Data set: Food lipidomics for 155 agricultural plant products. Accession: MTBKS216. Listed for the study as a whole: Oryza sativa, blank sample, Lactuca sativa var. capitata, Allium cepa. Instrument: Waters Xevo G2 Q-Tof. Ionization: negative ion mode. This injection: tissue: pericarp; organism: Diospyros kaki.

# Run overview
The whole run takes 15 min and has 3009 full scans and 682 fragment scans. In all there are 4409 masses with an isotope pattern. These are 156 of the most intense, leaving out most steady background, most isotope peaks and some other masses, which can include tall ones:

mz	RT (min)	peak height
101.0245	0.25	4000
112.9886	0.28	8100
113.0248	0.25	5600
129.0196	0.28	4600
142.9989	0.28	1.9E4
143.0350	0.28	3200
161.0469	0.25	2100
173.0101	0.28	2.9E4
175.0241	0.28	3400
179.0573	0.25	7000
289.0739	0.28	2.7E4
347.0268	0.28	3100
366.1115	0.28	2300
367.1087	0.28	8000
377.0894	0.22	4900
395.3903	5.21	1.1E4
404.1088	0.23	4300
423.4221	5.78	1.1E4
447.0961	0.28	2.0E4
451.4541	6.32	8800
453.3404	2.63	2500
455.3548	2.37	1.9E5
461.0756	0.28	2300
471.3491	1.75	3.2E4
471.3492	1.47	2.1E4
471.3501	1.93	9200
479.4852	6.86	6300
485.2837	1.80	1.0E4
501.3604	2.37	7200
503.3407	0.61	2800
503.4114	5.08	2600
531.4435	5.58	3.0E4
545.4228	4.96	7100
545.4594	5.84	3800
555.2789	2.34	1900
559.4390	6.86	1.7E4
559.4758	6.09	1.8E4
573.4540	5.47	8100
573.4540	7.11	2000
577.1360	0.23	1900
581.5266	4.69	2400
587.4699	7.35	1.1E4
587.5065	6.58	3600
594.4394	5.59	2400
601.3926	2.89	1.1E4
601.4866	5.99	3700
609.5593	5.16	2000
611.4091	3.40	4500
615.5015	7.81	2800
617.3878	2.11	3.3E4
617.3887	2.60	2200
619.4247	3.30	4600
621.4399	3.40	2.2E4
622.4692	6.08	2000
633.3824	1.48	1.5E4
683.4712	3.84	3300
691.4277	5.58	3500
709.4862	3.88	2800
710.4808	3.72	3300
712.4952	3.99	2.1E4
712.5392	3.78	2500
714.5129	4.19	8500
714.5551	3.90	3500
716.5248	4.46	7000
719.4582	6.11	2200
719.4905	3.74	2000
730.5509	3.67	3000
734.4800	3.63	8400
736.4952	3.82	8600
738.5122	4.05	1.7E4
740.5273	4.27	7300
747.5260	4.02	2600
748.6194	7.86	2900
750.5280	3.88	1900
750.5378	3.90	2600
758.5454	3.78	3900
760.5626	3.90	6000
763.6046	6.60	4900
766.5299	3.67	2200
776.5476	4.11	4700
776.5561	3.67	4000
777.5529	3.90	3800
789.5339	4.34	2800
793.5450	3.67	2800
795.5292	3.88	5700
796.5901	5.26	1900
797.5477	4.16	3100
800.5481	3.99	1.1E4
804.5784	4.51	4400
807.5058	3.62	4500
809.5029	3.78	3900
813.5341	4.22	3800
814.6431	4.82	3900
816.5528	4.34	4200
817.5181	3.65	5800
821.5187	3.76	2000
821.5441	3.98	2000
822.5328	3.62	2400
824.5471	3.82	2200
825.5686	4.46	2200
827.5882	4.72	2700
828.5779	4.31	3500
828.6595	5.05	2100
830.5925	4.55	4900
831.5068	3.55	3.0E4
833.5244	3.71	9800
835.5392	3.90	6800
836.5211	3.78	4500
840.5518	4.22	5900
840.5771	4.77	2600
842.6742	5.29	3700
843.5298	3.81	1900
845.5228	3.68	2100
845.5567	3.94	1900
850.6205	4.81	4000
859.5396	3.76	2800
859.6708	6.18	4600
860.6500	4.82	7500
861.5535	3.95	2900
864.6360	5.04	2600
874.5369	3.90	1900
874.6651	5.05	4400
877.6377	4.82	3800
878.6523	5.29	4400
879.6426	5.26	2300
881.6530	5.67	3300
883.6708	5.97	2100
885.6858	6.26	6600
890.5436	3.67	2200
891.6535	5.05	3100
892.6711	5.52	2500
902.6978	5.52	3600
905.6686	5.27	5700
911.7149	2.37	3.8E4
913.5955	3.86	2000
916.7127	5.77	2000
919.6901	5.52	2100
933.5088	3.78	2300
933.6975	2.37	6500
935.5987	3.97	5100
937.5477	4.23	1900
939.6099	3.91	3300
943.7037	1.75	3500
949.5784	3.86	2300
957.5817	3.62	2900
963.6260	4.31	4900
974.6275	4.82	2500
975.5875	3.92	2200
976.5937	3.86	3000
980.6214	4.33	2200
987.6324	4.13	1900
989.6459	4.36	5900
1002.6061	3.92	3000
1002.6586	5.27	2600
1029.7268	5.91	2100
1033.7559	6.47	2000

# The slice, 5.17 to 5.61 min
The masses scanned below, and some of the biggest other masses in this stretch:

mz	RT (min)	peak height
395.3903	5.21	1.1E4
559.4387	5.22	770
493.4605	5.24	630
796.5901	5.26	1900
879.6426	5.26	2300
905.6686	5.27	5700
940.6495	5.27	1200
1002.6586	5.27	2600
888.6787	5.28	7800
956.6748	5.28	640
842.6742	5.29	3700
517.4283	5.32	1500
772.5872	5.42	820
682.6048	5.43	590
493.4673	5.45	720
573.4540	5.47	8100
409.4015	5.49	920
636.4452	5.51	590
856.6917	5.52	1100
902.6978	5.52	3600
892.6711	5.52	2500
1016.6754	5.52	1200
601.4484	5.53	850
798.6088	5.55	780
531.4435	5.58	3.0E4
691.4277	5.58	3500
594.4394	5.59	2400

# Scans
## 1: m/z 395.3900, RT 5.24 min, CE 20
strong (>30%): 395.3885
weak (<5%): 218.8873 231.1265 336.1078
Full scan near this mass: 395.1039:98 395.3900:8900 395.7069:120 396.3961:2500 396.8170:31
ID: Ion formula probably C26H51O2-.

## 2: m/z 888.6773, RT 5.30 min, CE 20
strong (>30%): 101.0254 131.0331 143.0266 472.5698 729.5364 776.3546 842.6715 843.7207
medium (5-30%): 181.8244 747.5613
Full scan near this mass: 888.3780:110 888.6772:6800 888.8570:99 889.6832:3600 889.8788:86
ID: Ion formula probably C49H94NO12-. This scan alone may not settle the call. Much of the strong signal is not assigned to this ion.

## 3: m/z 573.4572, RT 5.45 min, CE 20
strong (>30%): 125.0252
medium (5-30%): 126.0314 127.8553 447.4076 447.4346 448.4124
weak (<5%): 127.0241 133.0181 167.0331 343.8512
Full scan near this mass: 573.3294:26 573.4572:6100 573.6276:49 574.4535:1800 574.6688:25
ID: Likely 2-heptacosyl-2,5,7-trihydroxy-3H-chromen-4-one, CCCCCCCCCCCCCCCCCCCCCCCCCCCC1(O)CC(=O)c2c(O)cc(O)cc2O1 or a close isomer (C36H62O5, [M-H]-). (p = 0.70).
Peaks:
- m/z 447.4076 C26H55O5-
- m/z 125.0252 C6H5O3-

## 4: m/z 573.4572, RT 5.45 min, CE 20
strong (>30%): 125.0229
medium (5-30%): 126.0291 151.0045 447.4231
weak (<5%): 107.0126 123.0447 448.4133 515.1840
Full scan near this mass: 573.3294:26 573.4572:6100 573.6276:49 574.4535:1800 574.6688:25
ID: Ion formula probably C36H61O5-. (p = 0.84).
Peaks:
- m/z 447.4231 C30H55O2-
- m/z 125.0229 C6H5O3-

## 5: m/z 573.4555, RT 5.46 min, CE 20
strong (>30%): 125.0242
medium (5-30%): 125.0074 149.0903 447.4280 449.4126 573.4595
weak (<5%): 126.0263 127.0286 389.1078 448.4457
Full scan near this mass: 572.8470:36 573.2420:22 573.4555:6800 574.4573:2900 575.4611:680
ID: [M-H]- of C36H62O5; a weak lead is 2-heptacosyl-2,5,7-trihydroxy-3H-chromen-4-one, CCCCCCCCCCCCCCCCCCCCCCCCCCCC1(O)CC(=O)c2c(O)cc(O)cc2O1 or something close to it. This scan alone may not settle the call. (p = 0.60).
Peaks:
- m/z 573.4595 precursor
- m/z 449.4126 C33H53-
- m/z 125.0242 C6H5O3-

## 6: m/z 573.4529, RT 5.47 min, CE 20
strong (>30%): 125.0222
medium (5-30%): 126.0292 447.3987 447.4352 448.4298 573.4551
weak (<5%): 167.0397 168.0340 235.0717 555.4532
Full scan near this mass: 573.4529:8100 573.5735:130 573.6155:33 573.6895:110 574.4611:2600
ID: Ion formula probably C36H61O5-. Much of the strong signal is not assigned to this ion.

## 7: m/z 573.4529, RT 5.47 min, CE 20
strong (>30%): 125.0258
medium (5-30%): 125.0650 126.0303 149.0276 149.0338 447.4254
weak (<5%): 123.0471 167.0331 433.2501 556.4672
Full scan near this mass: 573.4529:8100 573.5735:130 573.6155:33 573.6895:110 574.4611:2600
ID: [M-H]- of C36H62O5; a weak lead is 2-heptacosyl-2,5,7-trihydroxy-3H-chromen-4-one, CCCCCCCCCCCCCCCCCCCCCCCCCCCC1(O)CC(=O)c2c(O)cc(O)cc2O1 or something close to it. (p = 0.64).
Peaks:
- m/z 447.4254 C30H55O2-
- m/z 125.0258 C6H5O3-

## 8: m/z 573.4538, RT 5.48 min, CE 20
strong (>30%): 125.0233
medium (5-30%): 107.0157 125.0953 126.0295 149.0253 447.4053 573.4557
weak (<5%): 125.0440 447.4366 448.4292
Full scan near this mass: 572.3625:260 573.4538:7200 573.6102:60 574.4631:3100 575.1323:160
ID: [M-H]- of C36H62O5; a weak lead is 2-heptacosyl-2,5,7-trihydroxy-3H-chromen-4-one, CCCCCCCCCCCCCCCCCCCCCCCCCCCC1(O)CC(=O)c2c(O)cc(O)cc2O1 or something close to it. (p = 0.70).
Peaks:
- m/z 573.4557 precursor
- m/z 149.0253 C8H5O3-
- m/z 125.0440 C3H9O5-
- m/z 125.0233 C6H5O3-

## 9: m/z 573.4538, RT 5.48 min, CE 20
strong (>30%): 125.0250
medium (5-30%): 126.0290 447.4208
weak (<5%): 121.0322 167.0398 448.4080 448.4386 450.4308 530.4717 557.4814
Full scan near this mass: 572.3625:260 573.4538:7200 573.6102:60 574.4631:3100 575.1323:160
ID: [M-H]- of C36H62O5; a weak lead is 2-heptacosyl-2,5,7-trihydroxy-3H-chromen-4-one, CCCCCCCCCCCCCCCCCCCCCCCCCCCC1(O)CC(=O)c2c(O)cc(O)cc2O1 or something close to it. (p = 0.66).
Peaks:
- m/z 447.4208 C30H55O2-
- m/z 125.0250 C6H5O3-

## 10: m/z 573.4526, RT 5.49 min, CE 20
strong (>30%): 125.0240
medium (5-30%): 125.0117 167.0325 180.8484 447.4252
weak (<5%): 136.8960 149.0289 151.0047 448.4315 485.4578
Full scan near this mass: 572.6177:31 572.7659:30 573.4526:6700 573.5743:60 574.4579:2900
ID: Ion formula probably C36H61O5-. This scan alone may not settle the call. (p = 0.82).
Peaks:
- m/z 447.4252 C30H55O2-
- m/z 125.0240 C6H5O3-

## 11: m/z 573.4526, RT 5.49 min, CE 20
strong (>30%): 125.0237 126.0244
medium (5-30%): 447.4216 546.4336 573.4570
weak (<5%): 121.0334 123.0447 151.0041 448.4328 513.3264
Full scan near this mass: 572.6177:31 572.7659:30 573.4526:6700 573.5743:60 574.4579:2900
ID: [M-H]- of C36H62O5; a weak lead is 2-heptacosyl-2,5,7-trihydroxy-3H-chromen-4-one, CCCCCCCCCCCCCCCCCCCCCCCCCCCC1(O)CC(=O)c2c(O)cc(O)cc2O1 or something close to it. (p = 0.65).
Peaks:
- m/z 573.4570 precursor
- m/z 447.4216 C30H55O2-
- m/z 125.0237 C6H5O3-
- m/z 123.0447 C7H7O2-

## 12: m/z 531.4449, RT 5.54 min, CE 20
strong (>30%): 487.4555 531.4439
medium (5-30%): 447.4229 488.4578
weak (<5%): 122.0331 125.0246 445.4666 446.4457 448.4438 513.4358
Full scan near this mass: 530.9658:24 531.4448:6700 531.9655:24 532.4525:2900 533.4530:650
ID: C34H59O4-; most likely C34H60O4 as [M-H]-. No structure assigned. (p = 0.87). Likely class: Organooxygen compounds.
Structure candidates for C34H60O4 [M-H]-, most likely first:
- CCCCCCCCCCCCCCCCCCCCCCCCCCCC(=O)c1c(O)cc(O)cc1O (in silico), p=11%
- something else, p=89%
Peaks:
- m/z 531.4439 precursor
- m/z 513.4358 C34H57O3-
- m/z 487.4555 C33H59O2-
- m/z 447.4229 C30H55O2-
- m/z 125.0246 C6H5O3-

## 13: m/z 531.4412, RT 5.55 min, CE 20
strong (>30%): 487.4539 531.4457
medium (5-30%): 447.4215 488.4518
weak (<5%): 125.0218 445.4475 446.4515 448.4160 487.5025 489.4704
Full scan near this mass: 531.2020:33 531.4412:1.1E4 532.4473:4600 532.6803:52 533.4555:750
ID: C34H59O4-; most likely C34H60O4 as [M-H]-. No structure assigned. (p = 0.89).
Structure candidates for C34H60O4 [M-H]-, most likely first:
- CCCCCCCCCCCCCCCCCCCCCCCCCCCC(=O)c1c(O)cc(O)cc1O (in silico), p=11%
- something else, p=89%
Peaks:
- m/z 531.4457 precursor
- m/z 487.4539 C33H59O2-
- m/z 447.4215 C30H55O2-

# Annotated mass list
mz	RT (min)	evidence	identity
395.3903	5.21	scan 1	tentatively C26H51O2-
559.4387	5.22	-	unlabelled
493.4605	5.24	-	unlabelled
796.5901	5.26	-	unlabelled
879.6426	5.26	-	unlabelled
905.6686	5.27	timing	probably [M+NO3]- of the molecule that gives 888.6787 (tentatively C48H93NO10)
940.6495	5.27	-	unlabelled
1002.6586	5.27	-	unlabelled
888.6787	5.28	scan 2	tentatively C49H94NO12- (the spectrum may be mixed), which with 842.6742 and 905.6686 fits [M+HCOO]- of C48H93NO10
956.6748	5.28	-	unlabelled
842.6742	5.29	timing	probably [M-H]- of the molecule that gives 888.6787 (tentatively C48H93NO10)
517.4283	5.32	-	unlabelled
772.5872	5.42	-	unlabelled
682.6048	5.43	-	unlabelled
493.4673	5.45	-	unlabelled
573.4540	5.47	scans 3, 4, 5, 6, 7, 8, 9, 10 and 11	likely 2-heptacosyl-2,5,7-trihydroxy-3H-chromen-4-one or an isomer, C36H62O5 [M-H]-
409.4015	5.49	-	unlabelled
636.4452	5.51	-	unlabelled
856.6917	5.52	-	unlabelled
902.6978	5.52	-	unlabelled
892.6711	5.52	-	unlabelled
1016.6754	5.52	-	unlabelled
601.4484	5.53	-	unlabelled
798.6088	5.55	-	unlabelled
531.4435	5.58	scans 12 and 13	probably C34H60O4 [M-H]-
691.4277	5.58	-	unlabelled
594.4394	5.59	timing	probably [M+NO3]- of the molecule that gives 531.4435 (C34H60O4)

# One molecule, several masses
- At 5.28 min, 3 masses probably come from one molecule, C48H93NO10: 888.6787 [M+HCOO]-, 842.6742 [M-H]- and 905.6686 [M+NO3]-.
- At 5.58 min, 2 masses probably come from one molecule, C34H60O4: 531.4435 [M-H]- and 594.4394 [M+NO3]-.